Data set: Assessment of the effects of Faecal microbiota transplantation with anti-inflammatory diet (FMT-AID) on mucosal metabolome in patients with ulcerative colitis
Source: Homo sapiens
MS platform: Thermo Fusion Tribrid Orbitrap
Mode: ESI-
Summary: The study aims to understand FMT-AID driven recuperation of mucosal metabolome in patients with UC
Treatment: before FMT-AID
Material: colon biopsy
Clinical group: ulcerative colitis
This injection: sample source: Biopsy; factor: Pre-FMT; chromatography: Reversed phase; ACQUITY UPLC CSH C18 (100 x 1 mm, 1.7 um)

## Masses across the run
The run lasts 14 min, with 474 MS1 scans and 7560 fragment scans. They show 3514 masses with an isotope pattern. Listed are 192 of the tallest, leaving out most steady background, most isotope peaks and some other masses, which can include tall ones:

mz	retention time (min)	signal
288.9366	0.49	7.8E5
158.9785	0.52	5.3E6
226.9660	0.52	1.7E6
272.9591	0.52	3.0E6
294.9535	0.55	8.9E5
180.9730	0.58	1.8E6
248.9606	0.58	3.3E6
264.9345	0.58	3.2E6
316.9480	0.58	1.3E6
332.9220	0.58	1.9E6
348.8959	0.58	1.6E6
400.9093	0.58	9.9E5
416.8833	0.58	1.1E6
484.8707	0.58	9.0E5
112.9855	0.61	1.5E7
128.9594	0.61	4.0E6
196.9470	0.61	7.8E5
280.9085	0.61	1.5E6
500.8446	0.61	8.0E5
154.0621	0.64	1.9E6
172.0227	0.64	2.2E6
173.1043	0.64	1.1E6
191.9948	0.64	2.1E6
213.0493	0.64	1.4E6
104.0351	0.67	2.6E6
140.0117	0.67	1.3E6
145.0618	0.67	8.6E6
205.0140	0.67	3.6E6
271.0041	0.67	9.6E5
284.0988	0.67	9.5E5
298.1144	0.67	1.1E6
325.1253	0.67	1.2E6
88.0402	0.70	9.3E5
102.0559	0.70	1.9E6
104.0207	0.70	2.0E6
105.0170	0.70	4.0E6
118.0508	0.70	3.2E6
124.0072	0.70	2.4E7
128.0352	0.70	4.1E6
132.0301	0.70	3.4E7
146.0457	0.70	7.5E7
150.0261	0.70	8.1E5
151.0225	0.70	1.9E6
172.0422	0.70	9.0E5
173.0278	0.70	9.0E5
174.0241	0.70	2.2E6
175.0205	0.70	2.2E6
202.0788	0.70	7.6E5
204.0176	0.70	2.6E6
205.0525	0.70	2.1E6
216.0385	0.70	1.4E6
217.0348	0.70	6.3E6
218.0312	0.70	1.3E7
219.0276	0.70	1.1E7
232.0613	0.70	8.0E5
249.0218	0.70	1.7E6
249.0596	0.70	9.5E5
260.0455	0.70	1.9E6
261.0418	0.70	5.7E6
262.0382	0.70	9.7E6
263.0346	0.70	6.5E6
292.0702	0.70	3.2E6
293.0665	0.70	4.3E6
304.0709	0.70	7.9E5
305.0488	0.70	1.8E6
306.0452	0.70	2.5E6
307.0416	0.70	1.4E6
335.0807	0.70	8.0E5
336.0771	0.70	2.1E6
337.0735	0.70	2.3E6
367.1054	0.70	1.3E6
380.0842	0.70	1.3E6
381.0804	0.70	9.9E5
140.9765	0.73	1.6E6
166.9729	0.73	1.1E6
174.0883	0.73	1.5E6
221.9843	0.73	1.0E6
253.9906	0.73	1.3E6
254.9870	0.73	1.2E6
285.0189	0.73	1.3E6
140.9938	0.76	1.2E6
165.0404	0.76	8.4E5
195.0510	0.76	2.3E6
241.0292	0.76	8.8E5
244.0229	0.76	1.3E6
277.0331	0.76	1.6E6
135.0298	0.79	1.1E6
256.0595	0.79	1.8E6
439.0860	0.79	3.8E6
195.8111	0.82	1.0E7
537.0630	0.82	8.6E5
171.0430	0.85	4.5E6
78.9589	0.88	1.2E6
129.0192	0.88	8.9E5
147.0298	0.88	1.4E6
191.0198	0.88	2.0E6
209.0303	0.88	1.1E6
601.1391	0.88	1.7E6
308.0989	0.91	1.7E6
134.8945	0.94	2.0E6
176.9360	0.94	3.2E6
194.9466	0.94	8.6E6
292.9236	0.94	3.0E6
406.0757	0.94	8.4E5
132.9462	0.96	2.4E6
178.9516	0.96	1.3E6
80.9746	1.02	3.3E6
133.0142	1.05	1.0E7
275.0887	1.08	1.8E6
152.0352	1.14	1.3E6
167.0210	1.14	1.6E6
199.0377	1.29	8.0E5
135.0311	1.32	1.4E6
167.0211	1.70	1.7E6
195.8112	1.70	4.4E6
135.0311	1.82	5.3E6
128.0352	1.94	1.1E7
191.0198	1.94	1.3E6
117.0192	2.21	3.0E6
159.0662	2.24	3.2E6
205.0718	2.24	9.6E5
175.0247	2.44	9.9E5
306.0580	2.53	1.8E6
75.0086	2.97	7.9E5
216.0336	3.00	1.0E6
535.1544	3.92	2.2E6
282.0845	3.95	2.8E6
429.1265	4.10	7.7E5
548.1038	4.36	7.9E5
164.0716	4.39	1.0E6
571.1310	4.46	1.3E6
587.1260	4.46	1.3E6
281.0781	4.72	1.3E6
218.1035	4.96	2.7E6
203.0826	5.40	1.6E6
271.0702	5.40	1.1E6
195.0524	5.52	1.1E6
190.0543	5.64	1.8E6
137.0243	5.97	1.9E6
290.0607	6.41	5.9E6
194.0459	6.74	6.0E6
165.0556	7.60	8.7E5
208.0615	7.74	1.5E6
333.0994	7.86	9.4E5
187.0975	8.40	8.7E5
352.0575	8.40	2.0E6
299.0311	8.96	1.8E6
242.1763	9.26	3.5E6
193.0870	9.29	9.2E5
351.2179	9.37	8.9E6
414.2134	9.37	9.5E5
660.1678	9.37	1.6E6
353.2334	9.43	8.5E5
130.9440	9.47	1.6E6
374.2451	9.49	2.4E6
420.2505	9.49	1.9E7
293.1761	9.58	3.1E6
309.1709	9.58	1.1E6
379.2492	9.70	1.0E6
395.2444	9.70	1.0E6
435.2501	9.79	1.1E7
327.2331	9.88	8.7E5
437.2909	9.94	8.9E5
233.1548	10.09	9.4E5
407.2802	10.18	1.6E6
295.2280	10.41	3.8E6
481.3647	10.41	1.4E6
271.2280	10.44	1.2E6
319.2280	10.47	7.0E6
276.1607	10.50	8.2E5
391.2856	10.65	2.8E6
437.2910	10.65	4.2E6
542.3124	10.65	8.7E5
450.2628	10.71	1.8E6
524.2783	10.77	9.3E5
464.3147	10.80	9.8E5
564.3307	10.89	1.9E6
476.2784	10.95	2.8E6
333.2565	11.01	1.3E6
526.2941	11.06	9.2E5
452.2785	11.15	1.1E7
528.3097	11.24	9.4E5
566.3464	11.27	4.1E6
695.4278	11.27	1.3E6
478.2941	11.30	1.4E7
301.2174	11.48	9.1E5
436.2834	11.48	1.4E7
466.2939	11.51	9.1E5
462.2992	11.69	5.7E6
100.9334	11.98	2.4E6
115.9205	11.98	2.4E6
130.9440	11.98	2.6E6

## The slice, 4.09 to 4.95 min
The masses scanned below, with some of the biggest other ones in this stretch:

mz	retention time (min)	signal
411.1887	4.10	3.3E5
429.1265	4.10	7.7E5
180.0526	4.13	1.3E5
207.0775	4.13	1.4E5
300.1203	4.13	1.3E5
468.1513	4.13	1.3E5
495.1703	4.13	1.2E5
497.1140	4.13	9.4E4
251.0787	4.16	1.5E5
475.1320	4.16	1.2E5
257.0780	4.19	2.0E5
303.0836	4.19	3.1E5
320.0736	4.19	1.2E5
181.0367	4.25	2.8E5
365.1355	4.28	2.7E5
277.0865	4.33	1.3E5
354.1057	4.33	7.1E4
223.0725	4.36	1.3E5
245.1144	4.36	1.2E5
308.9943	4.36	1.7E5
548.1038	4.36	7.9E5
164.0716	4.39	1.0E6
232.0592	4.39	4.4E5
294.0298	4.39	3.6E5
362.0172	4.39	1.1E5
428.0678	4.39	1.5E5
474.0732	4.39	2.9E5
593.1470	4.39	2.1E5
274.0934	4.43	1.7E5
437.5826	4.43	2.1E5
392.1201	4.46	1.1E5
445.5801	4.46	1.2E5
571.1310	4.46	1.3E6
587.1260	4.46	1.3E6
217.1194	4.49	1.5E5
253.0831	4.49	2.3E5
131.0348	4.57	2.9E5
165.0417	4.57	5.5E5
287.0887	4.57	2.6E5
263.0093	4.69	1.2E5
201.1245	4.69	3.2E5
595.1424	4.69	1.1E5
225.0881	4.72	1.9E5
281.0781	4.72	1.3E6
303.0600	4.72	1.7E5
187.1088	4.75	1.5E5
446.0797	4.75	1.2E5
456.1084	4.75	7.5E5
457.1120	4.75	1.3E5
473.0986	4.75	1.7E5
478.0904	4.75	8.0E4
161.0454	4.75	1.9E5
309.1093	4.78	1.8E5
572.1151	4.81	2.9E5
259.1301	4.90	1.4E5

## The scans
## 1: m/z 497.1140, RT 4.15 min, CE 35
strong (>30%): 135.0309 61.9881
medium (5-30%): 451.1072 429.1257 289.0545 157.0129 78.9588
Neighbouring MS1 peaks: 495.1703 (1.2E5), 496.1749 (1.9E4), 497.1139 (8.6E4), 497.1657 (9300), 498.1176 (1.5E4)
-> The ion is C17H22N4NaO12-. Estimated probability 0.95. Class: Purine nucleosides. Another ion of the same compound would help confirm this.
Peaks: 135.0309 C5H3N4O-; 289.0545 C10H10N4NaO5-; 429.1257 C16H21N4O10-; 451.1072 C16H20N4NaO10-

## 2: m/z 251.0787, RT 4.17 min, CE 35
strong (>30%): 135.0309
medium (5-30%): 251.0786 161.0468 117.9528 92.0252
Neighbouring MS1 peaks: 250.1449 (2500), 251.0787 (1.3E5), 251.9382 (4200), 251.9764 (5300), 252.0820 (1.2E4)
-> The ion is C10H11N4O4-. Estimated probability 1.00. Class: Purine nucleosides.
Peaks: 92.0252 C4H2N3-; 135.0309 C5H3N4O-; 161.0468 C7H5N4O-; 251.0786 C10H11N4O4- precursor

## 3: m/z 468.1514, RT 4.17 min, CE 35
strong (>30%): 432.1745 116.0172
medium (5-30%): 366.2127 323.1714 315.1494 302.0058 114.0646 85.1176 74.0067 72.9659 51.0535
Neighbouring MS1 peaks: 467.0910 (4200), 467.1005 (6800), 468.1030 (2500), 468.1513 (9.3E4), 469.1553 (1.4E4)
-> Neutral losses: HCl to 432.1745. Formula candidates: C25H27ClN3O2S- 0.19.

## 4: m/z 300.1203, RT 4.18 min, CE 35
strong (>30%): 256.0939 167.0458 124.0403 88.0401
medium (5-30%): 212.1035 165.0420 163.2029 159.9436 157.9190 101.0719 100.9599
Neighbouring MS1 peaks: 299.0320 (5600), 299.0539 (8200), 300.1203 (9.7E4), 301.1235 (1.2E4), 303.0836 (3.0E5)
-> Likely formula C12H19N3O6 ([M-H]-, ion C12H18N3O6-). Estimated probability 0.92.
Candidates for C12H19N3O6 [M-H]-, with the chance of each: CC(NC(=O)C(NC(=O)C1CCC(=O)N1)C(C)O)C(=O)O (in silico) (13%); not listed (87%)
Peaks: 88.0401 C3H6NO2-; 101.0719 C4H9N2O-; 124.0403 C6H6NO2-; 165.0420 C8H7NO3-•; 167.0458 C7H7N2O3-; 212.1035 C9H14N3O3-; 256.0939 C10H14N3O5-

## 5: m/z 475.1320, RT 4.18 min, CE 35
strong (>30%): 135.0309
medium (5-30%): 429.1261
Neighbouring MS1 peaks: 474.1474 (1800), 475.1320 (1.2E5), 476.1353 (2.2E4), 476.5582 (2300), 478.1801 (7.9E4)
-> The ion is C17H23N4O12-. Estimated probability 0.99. Class: Purine nucleosides.
Peaks: 135.0309 C5H3N4O-; 429.1261 C16H21N4O10-

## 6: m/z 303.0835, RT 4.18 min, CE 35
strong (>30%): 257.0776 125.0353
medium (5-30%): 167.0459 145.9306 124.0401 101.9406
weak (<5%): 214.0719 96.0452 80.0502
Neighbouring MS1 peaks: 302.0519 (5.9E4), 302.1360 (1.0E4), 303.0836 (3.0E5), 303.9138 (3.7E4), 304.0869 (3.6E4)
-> The ion is C11H15N2O8-. Estimated probability 1.00. Class: Pyrimidine nucleosides.
Peaks: 80.0502 C5H6N-; 96.0452 C5H6NO-; 124.0401 C6H6NO2-; 125.0353 C5H5N2O2-; 167.0459 C7H7N2O3-; 214.0719 C9H12NO5-; 257.0776 C10H13N2O6-

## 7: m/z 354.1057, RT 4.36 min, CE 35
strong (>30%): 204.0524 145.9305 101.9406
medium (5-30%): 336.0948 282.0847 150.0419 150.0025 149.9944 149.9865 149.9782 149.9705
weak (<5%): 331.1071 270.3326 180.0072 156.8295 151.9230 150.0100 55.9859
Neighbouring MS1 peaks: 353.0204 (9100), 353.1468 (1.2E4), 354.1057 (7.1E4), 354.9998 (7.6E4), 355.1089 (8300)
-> The ion is C13H16N5O7-. This scan alone may not settle the call. Much of the strong signal is not assigned to this ion.

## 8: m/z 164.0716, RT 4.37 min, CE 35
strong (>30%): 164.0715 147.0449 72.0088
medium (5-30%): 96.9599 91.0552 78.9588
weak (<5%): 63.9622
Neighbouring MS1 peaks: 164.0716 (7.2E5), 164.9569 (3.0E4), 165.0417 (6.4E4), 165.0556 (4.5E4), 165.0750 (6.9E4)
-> The ion is C9H10NO2-. Estimated probability 1.00. Class: Carboxylic acids and derivatives.
Peaks: 72.0088 C2H2NO2-; 91.0552 C7H7-; 147.0449 C9H7O2-; 164.0715 C9H10NO2- precursor

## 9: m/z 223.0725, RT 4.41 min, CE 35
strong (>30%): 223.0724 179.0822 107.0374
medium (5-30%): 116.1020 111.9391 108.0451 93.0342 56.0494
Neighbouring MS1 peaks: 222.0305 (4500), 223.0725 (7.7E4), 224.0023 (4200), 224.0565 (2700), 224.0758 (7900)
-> Likely formula C10H12N2O4 ([M-H]-, ion C10H11N2O4-). Estimated probability 0.98.
Candidates for C10H12N2O4 [M-H]-, with the chance of each: 5-[[(2R)-2-aminopropanoyl]amino]-2-hydroxybenzoic acid, CC(N)C(=O)Nc1ccc(O)c(C(=O)O)c1 (22%); 2-hydroxy-5-[[2-(methylamino)acetyl]amino]benzoic acid, CNCC(=O)Nc1ccc(O)c(C(=O)O)c1 (4%); 2-[(5-amino-2-hydroxybenzoyl)amino]propanoic acid, CC(NC(=O)c1cc(N)ccc1O)C(=O)O (3%); not listed (71%)
Peaks: 93.0342 C6H5O-; 107.0374 C6H5NO-•; 108.0451 C6H6NO-; 179.0822 C9H11N2O2-; 223.0724 C10H11N2O4- precursor

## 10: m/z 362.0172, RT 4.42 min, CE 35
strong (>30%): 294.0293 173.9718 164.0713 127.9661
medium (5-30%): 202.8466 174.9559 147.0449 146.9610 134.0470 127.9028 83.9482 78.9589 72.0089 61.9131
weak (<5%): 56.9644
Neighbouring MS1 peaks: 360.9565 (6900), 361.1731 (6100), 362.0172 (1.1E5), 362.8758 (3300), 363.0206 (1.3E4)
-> No annotation.

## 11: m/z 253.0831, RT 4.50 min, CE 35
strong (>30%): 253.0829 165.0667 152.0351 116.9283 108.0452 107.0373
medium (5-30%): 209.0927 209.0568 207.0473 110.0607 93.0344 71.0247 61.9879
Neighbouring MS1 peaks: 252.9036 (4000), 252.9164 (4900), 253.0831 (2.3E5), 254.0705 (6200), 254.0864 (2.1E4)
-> Likely formula C11H14N2O5 ([M-H]-, ion C11H13N2O5-). Estimated probability 1.00.
Candidates for C11H14N2O5 [M-H]-, with the chance of each: CC(O)C(N)C(=O)Nc1ccc(O)c(C(=O)O)c1 (in silico) (22%); not listed (78%)
Peaks: 71.0247 C2H3N2O-; 93.0344 C6H5O-; 107.0373 C6H5NO-•; 108.0452 C6H6NO-; 110.0607 C6H8NO-; 152.0351 C7H6NO3-; 165.0667 C8H9N2O2-; 209.0568 C9H9N2O4-; 209.0927 C10H13N2O3-; 253.0829 C11H13N2O5- precursor

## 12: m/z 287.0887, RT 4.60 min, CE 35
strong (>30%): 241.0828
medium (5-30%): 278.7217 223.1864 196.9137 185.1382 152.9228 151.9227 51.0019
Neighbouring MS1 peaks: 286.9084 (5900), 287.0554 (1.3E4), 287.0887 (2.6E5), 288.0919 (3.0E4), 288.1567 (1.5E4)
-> The ion is C11H15N2O7-. Estimated probability 0.99.
Peaks: 241.0828 C10H13N2O5-

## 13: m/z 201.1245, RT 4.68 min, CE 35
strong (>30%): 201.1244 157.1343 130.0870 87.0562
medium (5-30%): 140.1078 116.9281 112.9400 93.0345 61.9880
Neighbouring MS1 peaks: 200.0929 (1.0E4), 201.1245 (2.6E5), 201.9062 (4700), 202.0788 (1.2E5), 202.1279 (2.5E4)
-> The ion is C9H17N2O3-. Estimated probability 1.00. Class: Carboxylic acids and derivatives.
Peaks: 87.0562 C3H7N2O-; 93.0345 C6H5O-; 130.0870 C6H12NO2-; 140.1078 C8H14NO-; 157.1343 C8H17N2O-; 201.1244 C9H17N2O3- precursor

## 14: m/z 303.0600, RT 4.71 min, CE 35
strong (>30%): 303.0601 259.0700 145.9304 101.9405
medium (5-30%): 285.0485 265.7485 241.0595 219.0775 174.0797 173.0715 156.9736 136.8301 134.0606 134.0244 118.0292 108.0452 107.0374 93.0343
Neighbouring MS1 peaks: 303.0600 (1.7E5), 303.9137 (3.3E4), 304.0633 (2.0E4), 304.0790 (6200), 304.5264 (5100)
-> Likely formula C12H14N2O6 ([M+Na-2H]-, ion C12H12N2NaO6-). Estimated probability 0.93. Class: Carboxylic acids and derivatives. Another ion of the same compound would help confirm this.
Peaks: 93.0343 C6H5O-; 107.0374 C6H5NO-•; 108.0452 C6H6NO-; 118.0292 C7H4NO-; 134.0244 C7H4NO2-; 134.0606 C8H8NO-; 173.0715 C10H9N2O-; 219.0775 C11H11N2O3-; 241.0595 C11H10N2NaO3-; 259.0700 C11H12N2NaO4-; 285.0485 C12H10N2NaO5-; 303.0601 C12H12N2NaO6- precursor

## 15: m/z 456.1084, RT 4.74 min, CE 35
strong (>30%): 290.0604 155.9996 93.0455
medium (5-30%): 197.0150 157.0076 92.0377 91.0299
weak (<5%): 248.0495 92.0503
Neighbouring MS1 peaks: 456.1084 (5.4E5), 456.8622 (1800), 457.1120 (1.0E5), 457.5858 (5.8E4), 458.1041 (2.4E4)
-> Best ion formula, uncertain: C18H22N3O9S-. Estimated probability 0.78.
Peaks: 91.0299 C5H3N2-; 92.0377 C5H4N2-•; 92.0503 C6H6N-; 93.0455 C5H5N2-; 155.9996 C5H4N2O2S-•; 157.0076 C5H5N2O2S-; 248.0495 C11H10N3O2S-; 290.0604 C13H12N3O3S-

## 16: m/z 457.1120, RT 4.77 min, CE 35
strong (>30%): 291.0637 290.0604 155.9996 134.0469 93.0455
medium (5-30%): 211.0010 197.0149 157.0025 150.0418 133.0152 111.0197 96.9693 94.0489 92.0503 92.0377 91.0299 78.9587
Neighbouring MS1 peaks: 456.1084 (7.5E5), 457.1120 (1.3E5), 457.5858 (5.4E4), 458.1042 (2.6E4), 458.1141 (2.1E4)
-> Likely formula C17H21N3O7S ([M+HCOO]-, ion C18H22N3O9S-). The selected precursor is its M+1 isotope peak. Estimated probability 0.73.

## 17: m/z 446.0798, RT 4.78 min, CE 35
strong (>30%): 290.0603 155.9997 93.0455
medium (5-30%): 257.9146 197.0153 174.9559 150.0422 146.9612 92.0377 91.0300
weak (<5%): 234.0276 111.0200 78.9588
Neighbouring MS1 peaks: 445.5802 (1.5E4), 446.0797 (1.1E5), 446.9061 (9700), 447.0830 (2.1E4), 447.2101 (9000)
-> Elutes with scan 15, and together they fit one molecule, C17H21N3O7S, as [M+HCOO]- there and [M+Cl]- here. From this scan alone: No confident match or formula.

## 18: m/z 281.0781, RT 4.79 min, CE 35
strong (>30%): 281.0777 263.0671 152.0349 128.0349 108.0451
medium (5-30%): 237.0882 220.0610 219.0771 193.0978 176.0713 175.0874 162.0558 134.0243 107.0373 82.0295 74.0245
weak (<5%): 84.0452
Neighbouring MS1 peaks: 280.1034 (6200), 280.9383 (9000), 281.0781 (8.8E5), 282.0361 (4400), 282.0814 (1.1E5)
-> Comes out with scan 14, and together they fit one molecule, C12H14N2O6, as [M+Na-2H]- there and [M-H]- here. The ion is then C12H13N2O6-.
Peaks: 74.0245 C2H4NO2-; 82.0295 C4H4NO-; 84.0452 C4H6NO-; 107.0373 C6H5NO-•; 108.0451 C6H6NO-; 128.0349 C5H6NO3-; 134.0243 C7H4NO2-; 152.0349 C7H6NO3-; 162.0558 C9H8NO2-; 175.0874 C10H11N2O-; 176.0713 C10H10NO2-; 193.0978 C10H13N2O2-; 219.0771 C11H11N2O3-; 220.0610 C11H10NO4-; 237.0882 C11H13N2O4-; 263.0671 C12H11N2O5-; 281.0777 C12H13N2O6- precursor

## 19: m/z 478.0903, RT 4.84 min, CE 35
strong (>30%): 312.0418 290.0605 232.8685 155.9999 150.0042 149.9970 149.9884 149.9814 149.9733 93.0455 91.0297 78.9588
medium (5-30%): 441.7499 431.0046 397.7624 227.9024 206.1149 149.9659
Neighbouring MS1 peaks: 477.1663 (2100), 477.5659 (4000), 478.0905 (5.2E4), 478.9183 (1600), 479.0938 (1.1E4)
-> Appears at about the same time as scan 15, and together they fit one molecule, C17H21N3O7S, as [M+HCOO]- there and [M-H+HCOONa]- here. So this ion is probably C18H21N3NaO9S-.
Peaks: 91.0297 C5H3N2-; 93.0455 C5H5N2-; 149.9733 C3HN3NaOS-; 149.9814 C4HNNaO4-; 150.0042 C3H4NO6-; 155.9999 C5H4N2O2S-•; 312.0418 C13H11N3NaO3S-

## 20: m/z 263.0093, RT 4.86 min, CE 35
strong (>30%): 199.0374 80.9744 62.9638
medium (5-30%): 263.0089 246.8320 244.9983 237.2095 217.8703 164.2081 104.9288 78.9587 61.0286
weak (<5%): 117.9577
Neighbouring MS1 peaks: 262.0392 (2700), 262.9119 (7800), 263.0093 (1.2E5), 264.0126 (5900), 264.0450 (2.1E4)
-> Best ion formula, uncertain: C5H13O8P2-. Estimated probability 0.89.
Peaks: 61.0286 C2H5O2-; 78.9587 O3P-; 80.9744 H2O3P-; 244.9983 C5H11O7P2-; 263.0089 C5H13O8P2- precursor

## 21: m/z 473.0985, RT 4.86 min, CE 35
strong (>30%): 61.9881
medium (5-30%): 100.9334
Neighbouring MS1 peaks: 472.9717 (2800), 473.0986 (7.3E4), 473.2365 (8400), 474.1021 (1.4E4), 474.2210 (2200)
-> Comes out with scan 15, and together they fit one molecule, C17H21N3O7S, as [M+HCOO]- there and [M+NO3]- here. Without that clue: Formula candidates: C25H17N2O8- 0.15.

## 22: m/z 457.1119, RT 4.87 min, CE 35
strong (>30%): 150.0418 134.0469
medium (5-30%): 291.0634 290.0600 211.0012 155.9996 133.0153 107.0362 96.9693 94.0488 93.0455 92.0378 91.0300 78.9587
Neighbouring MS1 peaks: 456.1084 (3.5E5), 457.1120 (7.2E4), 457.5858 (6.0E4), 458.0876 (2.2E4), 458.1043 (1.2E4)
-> Best ion formula, uncertain: C18H22N3O9S-. The selected precursor is its M+1 isotope peak.

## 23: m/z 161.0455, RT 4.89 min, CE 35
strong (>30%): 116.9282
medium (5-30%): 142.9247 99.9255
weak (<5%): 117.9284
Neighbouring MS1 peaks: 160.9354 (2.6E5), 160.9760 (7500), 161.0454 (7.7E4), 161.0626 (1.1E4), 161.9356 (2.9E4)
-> Reads as inorganic or metal-containing ion. Estimated probability 0.80. The spectrum may be mixed.

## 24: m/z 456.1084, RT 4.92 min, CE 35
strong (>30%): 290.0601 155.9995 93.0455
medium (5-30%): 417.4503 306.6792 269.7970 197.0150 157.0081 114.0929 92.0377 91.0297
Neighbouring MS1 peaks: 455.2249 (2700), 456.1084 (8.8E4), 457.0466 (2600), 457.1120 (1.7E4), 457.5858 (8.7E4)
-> Tentatively O=S(=O)(Nc1ccccn1)c1ccc(NC2OC(CO)C(O)C(O)C2O)cc1 or a related isomer (C17H21N3O7S, [M+HCOO]-). Estimated probability 0.51. Class: Benzene and substituted derivatives.
Candidates for C17H21N3O7S [M+HCOO]-, with the chance of each: O=S(=O)(Nc1ccccn1)c1ccc(NC2OC(CO)C(O)C(O)C2O)cc1 (39%); O=CC(Nc1ccc(S(=O)(=O)Nc2ccccn2)cc1)C(O)C(O)C(O)CO (in silico) (4%); not listed (57%)
Peaks: 91.0297 C5H3N2-; 92.0377 C5H4N2-•; 93.0455 C5H5N2-; 114.0929 C6H12NO-; 155.9995 C5H4N2O2S-•; 157.0081 C5H5N2O2S-; 290.0601 C13H12N3O3S-

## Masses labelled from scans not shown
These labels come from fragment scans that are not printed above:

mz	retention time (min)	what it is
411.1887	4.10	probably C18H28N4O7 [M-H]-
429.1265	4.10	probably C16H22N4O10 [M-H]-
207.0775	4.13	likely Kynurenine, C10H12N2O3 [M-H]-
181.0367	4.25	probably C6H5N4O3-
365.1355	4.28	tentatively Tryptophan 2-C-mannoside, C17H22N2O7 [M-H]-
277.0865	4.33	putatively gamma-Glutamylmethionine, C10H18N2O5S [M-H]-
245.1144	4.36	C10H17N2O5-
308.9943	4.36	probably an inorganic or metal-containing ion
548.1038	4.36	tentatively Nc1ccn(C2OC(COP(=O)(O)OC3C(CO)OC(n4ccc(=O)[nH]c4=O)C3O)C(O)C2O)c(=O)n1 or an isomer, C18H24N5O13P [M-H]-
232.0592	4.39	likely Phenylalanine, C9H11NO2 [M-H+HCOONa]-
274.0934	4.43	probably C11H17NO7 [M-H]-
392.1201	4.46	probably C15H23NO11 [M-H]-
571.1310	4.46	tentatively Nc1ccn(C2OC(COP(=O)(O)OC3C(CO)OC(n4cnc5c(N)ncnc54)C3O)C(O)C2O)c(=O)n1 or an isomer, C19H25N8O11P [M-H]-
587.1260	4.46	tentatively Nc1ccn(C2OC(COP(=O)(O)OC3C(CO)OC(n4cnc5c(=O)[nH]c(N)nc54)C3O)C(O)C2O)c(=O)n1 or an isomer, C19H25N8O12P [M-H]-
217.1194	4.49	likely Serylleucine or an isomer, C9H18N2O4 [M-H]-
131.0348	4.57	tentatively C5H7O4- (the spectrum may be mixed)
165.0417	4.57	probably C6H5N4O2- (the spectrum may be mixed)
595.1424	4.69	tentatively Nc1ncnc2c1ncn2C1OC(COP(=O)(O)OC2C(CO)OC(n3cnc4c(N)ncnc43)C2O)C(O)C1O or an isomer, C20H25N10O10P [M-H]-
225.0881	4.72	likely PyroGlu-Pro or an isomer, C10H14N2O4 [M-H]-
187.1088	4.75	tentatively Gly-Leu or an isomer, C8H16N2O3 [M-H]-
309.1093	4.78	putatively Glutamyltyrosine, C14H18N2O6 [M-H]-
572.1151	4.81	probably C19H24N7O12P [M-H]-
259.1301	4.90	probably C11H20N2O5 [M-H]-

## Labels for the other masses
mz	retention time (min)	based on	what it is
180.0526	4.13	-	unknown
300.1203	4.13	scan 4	probably C12H19N3O6 [M-H]-
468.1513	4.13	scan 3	unknown
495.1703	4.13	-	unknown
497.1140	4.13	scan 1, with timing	probably [M-H+HCOONa]- of the molecule that gives 429.1265 (C16H22N4O10)
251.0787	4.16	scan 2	C10H11N4O4-
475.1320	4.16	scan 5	C17H23N4O12-
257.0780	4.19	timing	probably [M-H]- of the molecule that gives 303.0836 (C10H14N2O6)
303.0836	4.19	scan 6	C11H15N2O8-, which with 257.0780 and 320.0736 fits [M+HCOO]- of C10H14N2O6
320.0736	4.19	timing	probably [M+NO3]- of the molecule that gives 303.0836 (C10H14N2O6)
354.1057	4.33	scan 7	probably C13H16N5O7- (the spectrum may be mixed)
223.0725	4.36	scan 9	probably C10H12N2O4 [M-H]-
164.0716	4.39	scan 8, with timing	probably [M-H]- of the molecule that gives 232.0592 (likely Phenylalanine)
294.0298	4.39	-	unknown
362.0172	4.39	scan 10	unknown
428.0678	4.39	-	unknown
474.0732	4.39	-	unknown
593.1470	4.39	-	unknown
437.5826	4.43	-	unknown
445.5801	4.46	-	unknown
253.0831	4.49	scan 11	probably C11H14N2O5 [M-H]-
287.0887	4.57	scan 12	C11H15N2O7-
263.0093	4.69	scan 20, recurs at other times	tentatively C5H13O8P2- (perhaps background, or a peak's tail)
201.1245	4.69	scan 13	C9H17N2O3-
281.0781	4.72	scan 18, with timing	probably [M-H]- of the molecule that gives 303.0600 (C12H14N2O6)
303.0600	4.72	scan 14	probably C12H14N2O6 [M+Na-2H]-
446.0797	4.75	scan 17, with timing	probably [M+Cl]- of the molecule that gives 456.1084 (C17H21N3O7S)
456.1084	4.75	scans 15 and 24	tentatively O=S(=O)(Nc1ccccn1)c1ccc(NC2OC(CO)C(O)C(O)C2O)cc1 or an isomer, C17H21N3O7S [M+HCOO]-
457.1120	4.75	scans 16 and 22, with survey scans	probably an isotope peak of 456.1084
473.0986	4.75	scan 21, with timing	probably [M+NO3]- of the molecule that gives 456.1084 (C17H21N3O7S)
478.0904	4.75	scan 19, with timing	probably [M-H+HCOONa]- of the molecule that gives 456.1084 (C17H21N3O7S)
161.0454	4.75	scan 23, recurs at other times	probably an inorganic or metal-containing ion (perhaps background, or a peak's tail)

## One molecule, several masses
- At 4.10 min, 2 masses probably come from one molecule, C16H22N4O10: 429.1265 [M-H]- and 497.1140 [M-H+HCOONa]-.
- At 4.19 min, 3 masses probably come from one molecule, C10H14N2O6: 303.0836 [M+HCOO]-, 257.0780 [M-H]- and 320.0736 [M+NO3]-.
- At 4.39 min, 2 masses probably come from one molecule, likely Phenylalanine (C9H11NO2): 232.0592 [M-H+HCOONa]- and 164.0716 [M-H]-.
- At 4.72 min, 2 masses probably come from one molecule, C12H14N2O6: 303.0600 [M+Na-2H]- and 281.0781 [M-H]-.
- At 4.75 min, 4 masses probably come from one molecule, tentatively O=S(=O)(Nc1ccccn1)c1ccc(NC2OC(CO)C(O)C(O)C2O)cc1 or an isomer (C17H21N3O7S): 456.1084 [M+HCOO]-, 446.0797 [M+Cl]-, 473.0986 [M+NO3]- and 478.0904 [M-H+HCOONa]-.